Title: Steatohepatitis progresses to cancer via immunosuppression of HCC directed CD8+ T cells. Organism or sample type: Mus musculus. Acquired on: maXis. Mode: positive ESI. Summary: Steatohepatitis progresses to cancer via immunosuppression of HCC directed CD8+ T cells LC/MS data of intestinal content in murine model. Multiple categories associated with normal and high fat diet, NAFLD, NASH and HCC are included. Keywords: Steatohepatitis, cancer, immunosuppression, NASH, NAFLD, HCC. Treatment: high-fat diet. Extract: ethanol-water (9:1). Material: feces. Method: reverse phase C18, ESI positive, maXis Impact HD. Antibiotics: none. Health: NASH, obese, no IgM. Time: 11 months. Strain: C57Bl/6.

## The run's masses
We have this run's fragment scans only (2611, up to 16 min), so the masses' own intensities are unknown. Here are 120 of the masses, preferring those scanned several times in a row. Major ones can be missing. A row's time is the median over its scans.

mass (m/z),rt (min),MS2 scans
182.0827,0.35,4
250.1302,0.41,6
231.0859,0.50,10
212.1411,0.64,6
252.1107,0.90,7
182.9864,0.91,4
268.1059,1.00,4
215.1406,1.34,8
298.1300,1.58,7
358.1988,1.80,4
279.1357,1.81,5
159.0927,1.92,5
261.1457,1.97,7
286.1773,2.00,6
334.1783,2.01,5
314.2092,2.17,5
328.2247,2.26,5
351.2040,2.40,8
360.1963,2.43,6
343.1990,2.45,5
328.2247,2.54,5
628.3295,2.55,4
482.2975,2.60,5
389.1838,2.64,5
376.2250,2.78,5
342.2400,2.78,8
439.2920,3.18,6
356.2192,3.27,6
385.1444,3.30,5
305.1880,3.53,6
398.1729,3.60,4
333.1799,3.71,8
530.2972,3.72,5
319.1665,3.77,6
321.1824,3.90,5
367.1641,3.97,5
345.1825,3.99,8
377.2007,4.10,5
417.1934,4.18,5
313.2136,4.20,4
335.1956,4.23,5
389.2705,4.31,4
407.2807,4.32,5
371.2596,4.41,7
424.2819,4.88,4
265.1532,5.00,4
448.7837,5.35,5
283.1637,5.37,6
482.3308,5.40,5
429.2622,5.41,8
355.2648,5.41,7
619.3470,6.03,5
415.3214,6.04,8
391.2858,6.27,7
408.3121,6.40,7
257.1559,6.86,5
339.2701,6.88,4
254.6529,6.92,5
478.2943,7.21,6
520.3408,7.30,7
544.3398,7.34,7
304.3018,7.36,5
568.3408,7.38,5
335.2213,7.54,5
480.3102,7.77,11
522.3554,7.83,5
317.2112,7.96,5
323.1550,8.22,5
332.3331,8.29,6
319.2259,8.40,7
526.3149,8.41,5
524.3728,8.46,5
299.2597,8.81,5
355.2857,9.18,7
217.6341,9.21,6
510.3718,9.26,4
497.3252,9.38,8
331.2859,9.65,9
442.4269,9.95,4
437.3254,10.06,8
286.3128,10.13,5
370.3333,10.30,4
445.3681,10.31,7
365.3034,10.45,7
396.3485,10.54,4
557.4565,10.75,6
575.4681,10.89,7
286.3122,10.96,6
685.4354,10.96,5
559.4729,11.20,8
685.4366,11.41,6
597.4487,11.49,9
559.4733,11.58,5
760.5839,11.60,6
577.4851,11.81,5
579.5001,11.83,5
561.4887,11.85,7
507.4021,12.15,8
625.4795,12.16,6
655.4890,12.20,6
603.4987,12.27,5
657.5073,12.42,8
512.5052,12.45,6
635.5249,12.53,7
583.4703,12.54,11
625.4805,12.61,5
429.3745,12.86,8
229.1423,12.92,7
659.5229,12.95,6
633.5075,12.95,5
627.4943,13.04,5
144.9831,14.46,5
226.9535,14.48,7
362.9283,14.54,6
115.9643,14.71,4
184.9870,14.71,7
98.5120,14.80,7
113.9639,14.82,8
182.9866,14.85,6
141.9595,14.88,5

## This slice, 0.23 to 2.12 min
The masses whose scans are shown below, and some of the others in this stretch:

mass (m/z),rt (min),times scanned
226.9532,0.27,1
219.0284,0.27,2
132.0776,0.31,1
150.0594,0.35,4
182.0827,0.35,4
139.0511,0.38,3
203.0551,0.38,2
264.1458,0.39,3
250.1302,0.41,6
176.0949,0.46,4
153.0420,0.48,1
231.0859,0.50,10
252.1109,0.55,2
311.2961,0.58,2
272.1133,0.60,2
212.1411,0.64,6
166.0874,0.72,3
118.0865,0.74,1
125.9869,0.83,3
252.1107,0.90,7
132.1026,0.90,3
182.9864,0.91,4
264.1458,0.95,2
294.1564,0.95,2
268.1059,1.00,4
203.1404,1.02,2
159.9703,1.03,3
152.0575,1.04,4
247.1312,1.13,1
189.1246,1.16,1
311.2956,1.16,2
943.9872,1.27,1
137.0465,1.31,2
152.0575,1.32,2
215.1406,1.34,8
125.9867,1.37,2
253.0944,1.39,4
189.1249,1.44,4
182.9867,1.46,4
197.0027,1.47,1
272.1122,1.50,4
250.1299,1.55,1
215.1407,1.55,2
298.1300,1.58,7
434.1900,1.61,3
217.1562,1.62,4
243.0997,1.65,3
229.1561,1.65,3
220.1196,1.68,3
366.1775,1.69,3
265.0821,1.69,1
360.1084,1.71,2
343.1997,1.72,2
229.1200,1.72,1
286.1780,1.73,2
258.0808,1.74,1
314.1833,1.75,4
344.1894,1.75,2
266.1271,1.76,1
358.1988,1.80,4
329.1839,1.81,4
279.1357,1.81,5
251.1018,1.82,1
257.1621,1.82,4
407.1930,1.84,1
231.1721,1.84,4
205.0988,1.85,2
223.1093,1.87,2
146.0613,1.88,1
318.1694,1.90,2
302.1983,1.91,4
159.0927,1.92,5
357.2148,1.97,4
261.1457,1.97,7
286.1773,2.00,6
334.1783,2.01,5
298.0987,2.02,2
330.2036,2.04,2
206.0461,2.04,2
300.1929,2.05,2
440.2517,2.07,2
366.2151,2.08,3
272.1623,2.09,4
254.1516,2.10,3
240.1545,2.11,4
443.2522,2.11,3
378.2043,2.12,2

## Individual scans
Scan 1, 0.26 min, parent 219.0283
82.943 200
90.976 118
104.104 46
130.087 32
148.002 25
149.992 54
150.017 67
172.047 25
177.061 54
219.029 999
Likely inorganic or metal-containing ion. A better scan would help confirm this. Estimated probability 0.77.

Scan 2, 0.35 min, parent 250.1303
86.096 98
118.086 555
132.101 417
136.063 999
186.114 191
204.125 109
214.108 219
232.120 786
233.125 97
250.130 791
C10H20NO6+; most likely C10H19NO6 as [M+H]+. No structure assigned. Estimated probability 0.92.
Peak assignments: 250.130 C10H20NO6+ (precursor) | 232.120 C10H18NO5+ (loss of H2O) | 214.108 C10H16NO4+ (loss of 2 H2O) | 204.125 C9H18NO4+ (loss of CH2O2) | 186.114 C9H16NO3+ (loss of CH2O2 + H2O) | 132.101 C6H14NO2+ | 118.086 C5H12NO2+ | 86.096 C5H12N+
Structure candidates for C10H19NO6 [M+H]+, most likely first: CC(C)C(NCC(=O)C(O)C(O)CO)C(=O)O: 0.23 | O=C(O)C1CCCN1CC(O)C(O)C(O)CO: 0.09 | Conagenin, CC(O)C(C)C(O)C(=O)NC(C)(CO)C(=O)O: 0.04 | something else: 0.64

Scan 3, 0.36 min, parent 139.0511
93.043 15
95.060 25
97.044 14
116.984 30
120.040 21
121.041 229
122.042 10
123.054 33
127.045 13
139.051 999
Tentatively Urocanic acid, O=C(O)C=Cc1cnc[nH]1 (C6H6N2O2, [M+H]+). Estimated probability 0.63.
Peak assignments: 139.051 C6H7N2O2+ (precursor) | 121.041 C6H5N2O+ (loss of H2O) | 95.060 C5H7N2+ (loss of CO2) | 93.043 C5H5N2+ (loss of CH2O2)
Structure candidates for C6H6N2O2 [M+H]+, most likely first: Urocanic acid, O=C(O)C=Cc1cnc[nH]1: 0.63 | something else: 0.37

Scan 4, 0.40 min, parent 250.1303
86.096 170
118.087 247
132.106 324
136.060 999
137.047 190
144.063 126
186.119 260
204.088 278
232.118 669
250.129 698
C10H20NO6+; most likely C10H19NO6 as [M+H]+. No structure assigned. Estimated probability 0.89.
Peak assignments: 250.129 C10H20NO6+ (precursor) | 232.118 C10H18NO5+ (loss of H2O) | 204.088 C8H14NO5+ (loss of C2H6O) | 136.060 C4H10NO4+ | 118.087 C5H12NO2+ | 86.096 C5H12N+
Structure candidates for C10H19NO6 [M+H]+, most likely first: CC(C)C(NCC(=O)C(O)C(O)CO)C(=O)O: 0.23 | O=C(O)C1CCCN1CC(O)C(O)C(O)CO: 0.09 | Conagenin, CC(O)C(C)C(O)C(=O)NC(C)(CO)C(=O)O: 0.04 | something else: 0.64

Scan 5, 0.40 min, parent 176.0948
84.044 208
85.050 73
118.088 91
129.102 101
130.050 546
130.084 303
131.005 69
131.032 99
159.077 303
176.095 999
Low-mass fragments fit 118.088 C5H12NO2+.

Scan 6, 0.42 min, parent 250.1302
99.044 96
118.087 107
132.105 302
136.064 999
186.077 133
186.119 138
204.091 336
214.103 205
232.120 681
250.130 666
Ion formula probably C10H20NO6+. A better scan would help confirm this. Much of the strong signal is not assigned to this ion.

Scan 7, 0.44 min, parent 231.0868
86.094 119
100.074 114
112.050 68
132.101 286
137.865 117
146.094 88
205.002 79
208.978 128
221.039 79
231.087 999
Ion formula probably C8H16NaO6+. Another ion of the same compound would help confirm this.

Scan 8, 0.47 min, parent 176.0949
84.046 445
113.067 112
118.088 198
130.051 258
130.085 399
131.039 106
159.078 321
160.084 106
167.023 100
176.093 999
Low-mass fragments fit 118.088 C5H12NO2+, 84.046 C4H6NO+. Possible markers: 84.046 (glutamate or glutamine fragment).

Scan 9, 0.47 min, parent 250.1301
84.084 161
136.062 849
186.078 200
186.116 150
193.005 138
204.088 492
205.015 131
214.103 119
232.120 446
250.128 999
Ion formula probably C10H20NO6+. A better scan would help confirm this. Estimated probability 0.83.
Peak assignments: 250.128 C10H20NO6+ (precursor) | 232.120 C10H18NO5+ (loss of H2O) | 204.088 C8H14NO5+ (loss of C2H6O) | 186.078 C8H12NO4+ | 136.062 C4H10NO4+
Structure candidates for C10H19NO6 [M+H]+, most likely first: Conagenin, CC(O)C(C)C(O)C(=O)NC(C)(CO)C(=O)O: 0.14 | something else: 0.86

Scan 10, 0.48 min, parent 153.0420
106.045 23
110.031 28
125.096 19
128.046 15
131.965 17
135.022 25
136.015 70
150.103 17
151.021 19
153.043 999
Tentatively Oxypurinol, O=c1nc2[nH][nH]cc-2c(=O)[nH]1 (C5H4N4O2, [M+H]+).

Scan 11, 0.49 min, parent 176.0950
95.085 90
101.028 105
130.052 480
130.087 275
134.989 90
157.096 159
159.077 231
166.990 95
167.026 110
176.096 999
Precursor loses C2H6O to 130.052.

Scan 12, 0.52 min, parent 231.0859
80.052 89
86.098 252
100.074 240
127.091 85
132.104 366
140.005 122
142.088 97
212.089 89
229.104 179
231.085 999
Unassigned.

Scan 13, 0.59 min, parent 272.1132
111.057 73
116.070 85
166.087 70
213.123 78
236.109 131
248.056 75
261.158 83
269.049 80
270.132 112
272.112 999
Ion formula probably C10H19NNaO6+. Another ion of the same compound would help confirm this.

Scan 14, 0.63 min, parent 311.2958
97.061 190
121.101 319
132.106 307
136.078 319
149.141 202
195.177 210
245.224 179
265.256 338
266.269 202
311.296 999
Ion formula probably C20H39O2+. Much of the strong signal is not assigned to this ion.

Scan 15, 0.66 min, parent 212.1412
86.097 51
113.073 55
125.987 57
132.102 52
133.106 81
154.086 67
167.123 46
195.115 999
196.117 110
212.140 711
Composition C10H18N3O2+; not identified further. A better scan would help confirm this. Estimated probability 0.97.
Peak assignments: 212.140 C10H18N3O2+ (precursor) | 195.115 C10H15N2O2+ (loss of NH3) | 154.086 C8H12NO2+ (loss of C2H6N2) | 132.102 C6H14NO2+ (loss of C4H4N2) | 113.073 C5H9N2O+ (loss of C5H9NO) | 86.097 C5H12N+
Structure candidates for C10H17N3O2 [M+H]+, most likely first: NCCCC1NC(=O)C2CCCN2C1=O: 0.25 | something else: 0.75

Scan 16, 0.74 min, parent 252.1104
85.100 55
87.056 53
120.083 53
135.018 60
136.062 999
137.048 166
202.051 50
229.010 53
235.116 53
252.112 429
C10H14N5O3+; most likely C10H13N5O3 as [M+H]+. No structure assigned. Estimated probability 0.86.
Peak assignments: 252.112 C10H14N5O3+ (precursor) | 136.062 C5H6N5+ | 120.083 C8H10N+ | 87.056 C3H7N2O+
Structure candidates for C10H13N5O3 [M+H]+, most likely first: cordycepin, Nc1ncnc2c1ncn2C1OC(CO)CC1O: 0.26 | something else: 0.74

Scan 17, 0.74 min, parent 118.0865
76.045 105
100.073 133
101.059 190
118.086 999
Composition C5H12NO2+; not identified further.

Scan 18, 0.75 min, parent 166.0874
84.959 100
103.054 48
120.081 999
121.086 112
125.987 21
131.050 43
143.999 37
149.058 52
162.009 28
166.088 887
C9H12NO2+; most likely C9H11NO2 as [M+H]+. No structure assigned. A better scan would help confirm this. Estimated probability 0.87.
Peak assignments: 166.088 C9H12NO2+ (precursor) | 131.050 C9H7O+ (loss of H2O + NH3) | 120.081 C8H10N+ (loss of CH2O2) | 103.054 C8H7+ (loss of CH5NO2)
Structure candidates, most likely first: Cinnamic acid, O=C(O)C=Cc1ccccc1 as [M+NH4]+: 0.17 | Phenylalanine, NC(Cc1ccccc1)C(=O)O as [M+H]+: 0.06 | something else: 0.77

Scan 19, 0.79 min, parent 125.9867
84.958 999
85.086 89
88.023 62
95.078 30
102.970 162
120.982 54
Ion formula probably C3H6Cl2N+. A better scan would help confirm this. Much of the strong signal is not assigned to this ion.

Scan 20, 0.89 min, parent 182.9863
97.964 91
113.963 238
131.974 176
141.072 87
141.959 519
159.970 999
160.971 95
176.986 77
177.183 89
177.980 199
Likely inorganic or metal-containing ion. Estimated probability 0.80.

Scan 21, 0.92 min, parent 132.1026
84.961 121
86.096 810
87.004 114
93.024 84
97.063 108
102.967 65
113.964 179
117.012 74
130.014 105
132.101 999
C6H14NO2+; most likely C6H13NO2 as [M+H]+. No structure assigned. A better scan would help confirm this. Estimated probability 0.92.
Peak assignments: 132.101 C6H14NO2+ (precursor) | 86.096 C5H12N+ (loss of CH2O2)
Structure candidates for C6H13NO2 [M+H]+, most likely first: Isoleucine, CCC(C)C(N)C(=O)O: 0.19 | Leucine, CC(C)CC(N)C(=O)O: 0.05 | something else: 0.76

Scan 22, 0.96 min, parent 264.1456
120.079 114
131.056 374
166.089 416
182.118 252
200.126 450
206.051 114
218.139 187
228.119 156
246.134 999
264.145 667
Composition C11H22NO6+; not identified further. A better scan would help confirm this.

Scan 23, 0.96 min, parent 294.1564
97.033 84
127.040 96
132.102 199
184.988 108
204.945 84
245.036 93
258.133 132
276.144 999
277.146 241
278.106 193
C12H24NO7+; most likely C12H23NO7 as [M+H]+. No structure assigned. A better scan would help confirm this. Estimated probability 0.80.
Peak assignments: 276.144 C12H22NO6+ (loss of H2O) | 258.133 C12H20NO5+ (loss of 2 H2O) | 132.102 C6H14NO2+ | 127.040 C6H7O3+

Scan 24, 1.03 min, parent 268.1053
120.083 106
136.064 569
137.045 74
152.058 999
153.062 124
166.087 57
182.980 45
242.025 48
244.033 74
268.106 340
C10H14N5O4+; most likely C10H13N5O4 as [M+H]+. No structure assigned. Estimated probability 0.71.
Peak assignments: 268.106 C10H14N5O4+ (precursor) | 152.058 C5H6N5O+ | 137.045 C5H5N4O+ | 120.083 C8H10N+
Structure candidates for C10H13N5O4 [M+H]+, most likely first: Nc1nc(=O)c2ncn(C3OC(CO)CC3O)c2[nH]1: 0.05 | Nc1ncc2[nH]c(=O)n(C3OC(CO)CC3O)c2n1: 0.05 | Oxetanocin G, N=c1nc(O)c2ncn(C3OC(CO)C3CO)c2[nH]1: 0.04 | something else: 0.86

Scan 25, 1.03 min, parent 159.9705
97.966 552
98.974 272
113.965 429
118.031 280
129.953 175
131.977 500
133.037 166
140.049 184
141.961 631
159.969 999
Likely inorganic or metal-containing ion. Estimated probability 0.80.

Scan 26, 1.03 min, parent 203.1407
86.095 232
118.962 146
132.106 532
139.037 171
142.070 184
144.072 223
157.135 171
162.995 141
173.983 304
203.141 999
Composition C9H19N2O3+; not identified further. A better scan would help confirm this. Much of the strong signal is not assigned to this ion.

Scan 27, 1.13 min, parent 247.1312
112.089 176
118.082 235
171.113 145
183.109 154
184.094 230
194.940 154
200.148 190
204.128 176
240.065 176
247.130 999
Ion formula probably C10H19N2O5+. A better scan would help confirm this.

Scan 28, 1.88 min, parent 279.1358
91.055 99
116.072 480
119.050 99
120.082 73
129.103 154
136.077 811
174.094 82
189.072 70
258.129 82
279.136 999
Ion formula probably C14H19N2O4+. Estimated probability 0.59.
Peak assignments: 279.136 C14H19N2O4+ (precursor) | 136.077 C8H10NO+ | 129.103 C6H13N2O+ | 120.082 C8H10N+ | 119.050 C8H7O+ | 116.072 C5H10NO2+ | 91.055 C7H7+
Structure candidates for C14H18N2O4 [M+H]+, most likely first: tyrosyl-proline, NC(Cc1ccc(O)cc1)C(=O)N1CCCC1C(=O)O: 0.10 | something else: 0.90

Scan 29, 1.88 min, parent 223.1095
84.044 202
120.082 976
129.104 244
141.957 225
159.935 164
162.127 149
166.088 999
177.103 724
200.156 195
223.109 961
[M+H]+ of C11H14N2O3; a weak lead is Glycyl-phenylalanine, NCC(=O)NC(Cc1ccccc1)C(=O)O or something close to it. Estimated probability 0.58. Class: Carboxylic acids and derivatives.
Peak assignments: 223.109 C11H15N2O3+ (precursor) | 177.103 C10H13N2O+ (loss of CH2O2) | 166.088 C9H12NO2+ (loss of C2H3NO) | 120.082 C8H10N+ | 84.044 C4H6NO+

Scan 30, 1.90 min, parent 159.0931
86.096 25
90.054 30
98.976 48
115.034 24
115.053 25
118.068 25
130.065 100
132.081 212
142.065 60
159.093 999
C10H11N2+; most likely C10H10N2 as [M+H]+. No structure assigned. A better scan would help confirm this. Estimated probability 0.86.
Peak assignments: 159.093 C10H11N2+ (precursor) | 142.065 C10H8N+ (loss of NH3) | 132.081 C9H10N+ (loss of HCN) | 130.065 C9H8N+ (loss of CH3N)
Structure candidates for C10H10N2 [M+H]+, most likely first: 1,5-Naphthalenediamine, Nc1cccc2c(N)cccc12: 0.31 | 5-methyl-1H-1,2-benzodiazepine, CC1=CC=NNc2ccccc21: 0.04 | 2-(1H-indol-3-yl)ethenamine, NC=Cc1c[nH]c2ccccc12: 0.03 | something else: 0.62

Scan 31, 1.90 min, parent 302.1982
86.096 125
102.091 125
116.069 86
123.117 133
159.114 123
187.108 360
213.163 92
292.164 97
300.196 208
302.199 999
Low-mass fragments fit 116.069 C5H10NO2+, 86.096 C5H12N+. Possible markers: 86.096 (leucine or isoleucine immonium).

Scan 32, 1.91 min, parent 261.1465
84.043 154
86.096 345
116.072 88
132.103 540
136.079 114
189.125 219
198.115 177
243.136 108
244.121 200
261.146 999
[M+H]+ of C11H20N2O5; a weak lead is gamma-Glutamylleucine, CC(C)CC(NC(=O)CCC(N)C(=O)O)C(=O)O or something close to it. Estimated probability 0.58.
Peak assignments: 261.146 C11H21N2O5+ (precursor) | 244.121 C11H18NO5+ (loss of NH3) | 243.136 C11H19N2O4+ (loss of H2O) | 198.115 C10H16NO3+ (loss of CH5NO2) | 189.125 C8H17N2O3+ (loss of C3H4O2) | 132.103 C6H14NO2+ | 116.072 C5H10NO2+ | 86.096 C5H12N+
Structure candidates for C11H20N2O5 [M+H]+, most likely first: gamma-Glutamylleucine, CC(C)CC(NC(=O)CCC(N)C(=O)O)C(=O)O: 0.43 | gamma-Glu-Ile, CCC(C)C(NC(=O)CCC(N)C(=O)O)C(=O)O: 0.20 | 2-[[(4S)-4-amino-4-carboxybutanoyl]amino]hexanoic acid, CCCCC(NC(=O)CCC(N)C(=O)O)C(=O)O: 0.06 | something else: 0.31

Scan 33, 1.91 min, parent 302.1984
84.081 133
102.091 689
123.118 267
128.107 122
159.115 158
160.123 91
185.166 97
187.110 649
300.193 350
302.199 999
Low-mass fragments fit 123.118 C9H15+, 84.081 C5H10N+. Possible markers: 84.081 (lysine or pipecolate immonium).

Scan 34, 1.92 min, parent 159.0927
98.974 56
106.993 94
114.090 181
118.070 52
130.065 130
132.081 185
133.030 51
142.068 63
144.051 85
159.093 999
Ion formula probably C10H11N2+.

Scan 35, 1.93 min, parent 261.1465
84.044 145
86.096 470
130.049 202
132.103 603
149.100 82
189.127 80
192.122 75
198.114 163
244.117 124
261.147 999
[M+H]+ of C11H20N2O5; a weak lead is gamma-Glutamylleucine, CC(C)CC(NC(=O)CCC(N)C(=O)O)C(=O)O or something close to it. Estimated probability 0.58.
Peak assignments: 261.147 C11H21N2O5+ (precursor) | 244.117 C11H18NO5+ (loss of NH3) | 198.114 C10H16NO3+ (loss of CH5NO2) | 192.122 C8H18NO4+ (loss of C3H3NO) | 132.103 C6H14NO2+ | 130.049 C5H8NO3+ | 86.096 C5H12N+ | 84.044 C4H6NO+
Structure candidates for C11H20N2O5 [M+H]+, most likely first: gamma-Glutamylleucine, CC(C)CC(NC(=O)CCC(N)C(=O)O)C(=O)O: 0.42 | gamma-Glu-Ile, CCC(C)C(NC(=O)CCC(N)C(=O)O)C(=O)O: 0.21 | 2-[[(4S)-4-amino-4-carboxybutanoyl]amino]hexanoic acid, CCCCC(NC(=O)CCC(N)C(=O)O)C(=O)O: 0.06 | Glu-Leu, CC(C)CC(NC(=O)C(N)CCC(=O)O)C(=O)O: 0.04 | something else: 0.27

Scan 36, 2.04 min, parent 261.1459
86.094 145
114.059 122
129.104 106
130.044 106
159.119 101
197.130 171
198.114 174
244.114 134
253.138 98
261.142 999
Composition C11H21N2O5+; not identified further. A better scan would help confirm this.

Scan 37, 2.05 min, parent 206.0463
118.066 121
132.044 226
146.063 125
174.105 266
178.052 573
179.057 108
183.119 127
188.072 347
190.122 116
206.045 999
Ion formula probably C10H8NO4+.

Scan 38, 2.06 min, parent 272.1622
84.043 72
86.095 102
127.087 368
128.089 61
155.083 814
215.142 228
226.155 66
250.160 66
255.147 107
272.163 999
[M+H]+ of C12H21N3O4; a weak lead is Gly-Pro-Val, CC(C)C(NC(=O)C1CCCN1C(=O)CN)C(=O)O or something close to it. Estimated probability 0.55.
Peak assignments: 272.163 C12H22N3O4+ (precursor) | 226.155 C11H20N3O2+ (loss of CH2O2) | 215.142 C10H19N2O3+ (loss of C2H3NO) | 155.083 C7H11N2O2+ | 127.087 C6H11N2O+ | 86.095 C5H12N+ | 84.043 C4H6NO+

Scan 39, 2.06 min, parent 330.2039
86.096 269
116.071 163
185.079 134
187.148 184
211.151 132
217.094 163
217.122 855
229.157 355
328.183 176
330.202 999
Ion formula probably C15H28N3O5+. Estimated probability 0.59.
Peak assignments: 330.202 C15H28N3O5+ (precursor) | 229.157 C11H21N2O3+ | 217.122 C14H17O2+ | 187.148 C14H19+ | 116.071 C5H10NO2+ | 86.096 C5H12N+
Structure candidates for C15H27N3O5 [M+H]+, most likely first: Leu-Pro-Thr, CC(C)CC(N)C(=O)N1CCCC1C(=O)NC(C(=O)O)C(C)O: 0.08 | Ile-Pro-Thr, CCC(C)C(N)C(=O)N1CCCC1C(=O)NC(C(=O)O)C(C)O: 0.06 | Leu-Thr-Pro, CC(C)CC(N)C(=O)NC(C(=O)N1CCCC1C(=O)O)C(C)O: 0.04 | Ile-Thr-Pro, CCC(C)C(N)C(=O)NC(C(=O)N1CCCC1C(=O)O)C(C)O: 0.04 | something else: 0.78

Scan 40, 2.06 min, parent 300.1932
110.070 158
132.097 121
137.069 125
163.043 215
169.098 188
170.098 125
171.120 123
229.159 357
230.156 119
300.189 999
Ion formula probably C14H26N3O4+. A better scan would help confirm this.

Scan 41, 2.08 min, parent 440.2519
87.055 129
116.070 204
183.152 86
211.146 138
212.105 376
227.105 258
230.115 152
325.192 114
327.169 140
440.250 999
C20H34N5O6+; most likely C20H33N5O6 as [M+H]+. No structure assigned. A better scan would help confirm this. Estimated probability 0.79.
Peak assignments: 440.250 C20H34N5O6+ (precursor) | 230.115 C9H16N3O4+ | 227.105 C10H15N2O4+ | 212.105 C9H14N3O3+ | 211.146 C11H19N2O2+ | 183.152 C10H19N2O+ | 116.070 C5H10NO2+ | 87.055 C3H7N2O+

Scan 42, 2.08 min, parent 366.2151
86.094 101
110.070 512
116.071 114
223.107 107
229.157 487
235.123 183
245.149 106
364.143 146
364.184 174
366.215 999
Ion formula probably C17H28N5O4+. Estimated probability 0.58.
Peak assignments: 366.215 C17H28N5O4+ (precursor) | 245.149 C11H21N2O4+ | 235.123 C16H15N2+ | 116.071 C5H10NO2+ | 110.070 C5H8N3+
Structure candidates for C17H27N5O4 [M+H]+, most likely first: CC(C)CC(NC(=O)C1CCCN1C(=O)C(N)Cc1cnc[nH]1)C(=O)O: 0.15 | CC(C)CC(NC(=O)C(N)Cc1cnc[nH]1)C(=O)N1CCCC1C(=O)O: 0.09 | CCC(C)C(N)C(=O)NC(Cc1cnc[nH]1)C(=O)N1CCCC1C(=O)O: 0.09 | CCC(C)C(NC(=O)C(N)Cc1cnc[nH]1)C(=O)N1CCCC1C(=O)O: 0.09 | something else: 0.58

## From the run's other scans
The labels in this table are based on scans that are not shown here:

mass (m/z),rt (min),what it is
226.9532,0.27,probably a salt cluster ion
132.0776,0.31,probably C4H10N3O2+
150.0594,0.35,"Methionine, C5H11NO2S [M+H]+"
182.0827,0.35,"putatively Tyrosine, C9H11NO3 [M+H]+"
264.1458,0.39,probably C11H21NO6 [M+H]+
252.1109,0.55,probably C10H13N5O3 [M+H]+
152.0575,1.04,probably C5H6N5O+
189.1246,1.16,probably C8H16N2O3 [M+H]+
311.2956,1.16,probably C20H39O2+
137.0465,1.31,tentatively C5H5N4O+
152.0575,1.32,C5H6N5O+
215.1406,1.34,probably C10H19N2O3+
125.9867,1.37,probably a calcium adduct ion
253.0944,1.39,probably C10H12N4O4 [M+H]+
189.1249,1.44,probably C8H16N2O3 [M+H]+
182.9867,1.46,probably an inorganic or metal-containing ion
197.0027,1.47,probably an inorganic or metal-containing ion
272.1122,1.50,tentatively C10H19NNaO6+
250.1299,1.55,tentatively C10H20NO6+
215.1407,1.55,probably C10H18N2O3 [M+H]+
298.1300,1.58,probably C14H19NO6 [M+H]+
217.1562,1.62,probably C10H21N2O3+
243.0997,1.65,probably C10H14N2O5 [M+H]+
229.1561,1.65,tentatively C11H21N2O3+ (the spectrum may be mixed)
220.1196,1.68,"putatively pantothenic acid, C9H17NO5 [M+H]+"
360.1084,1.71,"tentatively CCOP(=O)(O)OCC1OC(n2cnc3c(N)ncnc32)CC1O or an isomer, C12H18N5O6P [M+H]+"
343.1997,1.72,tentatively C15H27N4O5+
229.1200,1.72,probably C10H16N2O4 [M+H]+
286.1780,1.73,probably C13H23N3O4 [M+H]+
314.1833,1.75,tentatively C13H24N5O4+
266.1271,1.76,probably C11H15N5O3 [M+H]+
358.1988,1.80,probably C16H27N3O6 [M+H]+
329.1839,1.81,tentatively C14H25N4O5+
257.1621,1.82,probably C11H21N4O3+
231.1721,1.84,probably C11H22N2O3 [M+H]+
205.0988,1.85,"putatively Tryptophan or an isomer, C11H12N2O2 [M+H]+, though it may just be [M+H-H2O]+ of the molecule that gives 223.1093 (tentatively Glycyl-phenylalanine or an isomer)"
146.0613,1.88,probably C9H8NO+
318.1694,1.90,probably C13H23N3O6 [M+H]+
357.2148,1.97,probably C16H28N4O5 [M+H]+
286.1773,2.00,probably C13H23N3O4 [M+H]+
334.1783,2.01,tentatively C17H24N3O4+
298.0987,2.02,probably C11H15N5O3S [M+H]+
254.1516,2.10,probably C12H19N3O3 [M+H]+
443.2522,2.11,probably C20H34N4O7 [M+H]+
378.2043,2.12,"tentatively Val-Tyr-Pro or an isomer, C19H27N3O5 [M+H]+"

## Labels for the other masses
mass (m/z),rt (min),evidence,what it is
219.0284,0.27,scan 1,probably an inorganic or metal-containing ion
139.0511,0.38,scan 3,"tentatively Urocanic acid, C6H6N2O2 [M+H]+"
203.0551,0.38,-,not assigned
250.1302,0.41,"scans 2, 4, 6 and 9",probably C10H19NO6 [M+H]+
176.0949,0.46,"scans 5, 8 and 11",not assigned
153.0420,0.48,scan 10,"tentatively Oxypurinol, C5H4N4O2 [M+H]+"
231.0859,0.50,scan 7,tentatively C8H16NaO6+
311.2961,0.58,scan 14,tentatively C20H39O2+ (the spectrum may be mixed)
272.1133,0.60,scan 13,tentatively C10H19NNaO6+
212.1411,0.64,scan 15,probably C10H18N3O2+
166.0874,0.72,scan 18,probably C9H11NO2 [M+H]+
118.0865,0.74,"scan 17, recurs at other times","probably C5H12NO2+ (perhaps background, or a peak's tail)"
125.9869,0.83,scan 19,tentatively C3H6Cl2N+ (the spectrum may be mixed)
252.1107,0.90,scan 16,probably C10H13N5O3 [M+H]+
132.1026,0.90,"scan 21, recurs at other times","probably C6H13NO2 [M+H]+ (perhaps background, or a peak's tail)"
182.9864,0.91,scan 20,probably an inorganic or metal-containing ion
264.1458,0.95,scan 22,probably C11H22NO6+
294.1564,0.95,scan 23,probably C12H23NO7 [M+H]+
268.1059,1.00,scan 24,probably C10H13N5O4 [M+H]+
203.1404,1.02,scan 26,probably C9H19N2O3+ (the spectrum may be mixed)
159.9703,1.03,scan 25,probably an inorganic or metal-containing ion
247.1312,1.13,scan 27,tentatively C10H19N2O5+
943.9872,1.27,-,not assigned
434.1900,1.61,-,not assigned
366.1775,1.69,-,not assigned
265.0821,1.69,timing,probably [M+Na]+ of the molecule that gives 243.0997 (C10H14N2O5)
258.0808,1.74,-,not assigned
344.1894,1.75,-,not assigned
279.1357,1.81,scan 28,tentatively C14H19N2O4+
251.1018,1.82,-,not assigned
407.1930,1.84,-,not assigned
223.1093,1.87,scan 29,"tentatively Glycyl-phenylalanine or an isomer, C11H14N2O3 [M+H]+"
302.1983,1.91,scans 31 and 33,not assigned
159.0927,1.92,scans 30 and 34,probably C10H10N2 [M+H]+
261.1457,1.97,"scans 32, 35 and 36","tentatively gamma-Glutamylleucine or an isomer, C11H20N2O5 [M+H]+"
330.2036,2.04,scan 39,tentatively C15H28N3O5+
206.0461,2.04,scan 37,tentatively C10H8NO4+
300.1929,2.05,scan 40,tentatively C14H26N3O4+
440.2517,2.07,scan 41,probably C20H33N5O6 [M+H]+
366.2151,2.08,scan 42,tentatively C17H28N5O4+
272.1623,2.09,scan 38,"tentatively Gly-Pro-Val or an isomer, C12H21N3O4 [M+H]+"
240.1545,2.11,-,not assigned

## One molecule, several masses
- At 1.65 min, 2 masses probably come from one molecule, C10H14N2O5: 243.0997 [M+H]+ and 265.0821 [M+Na]+.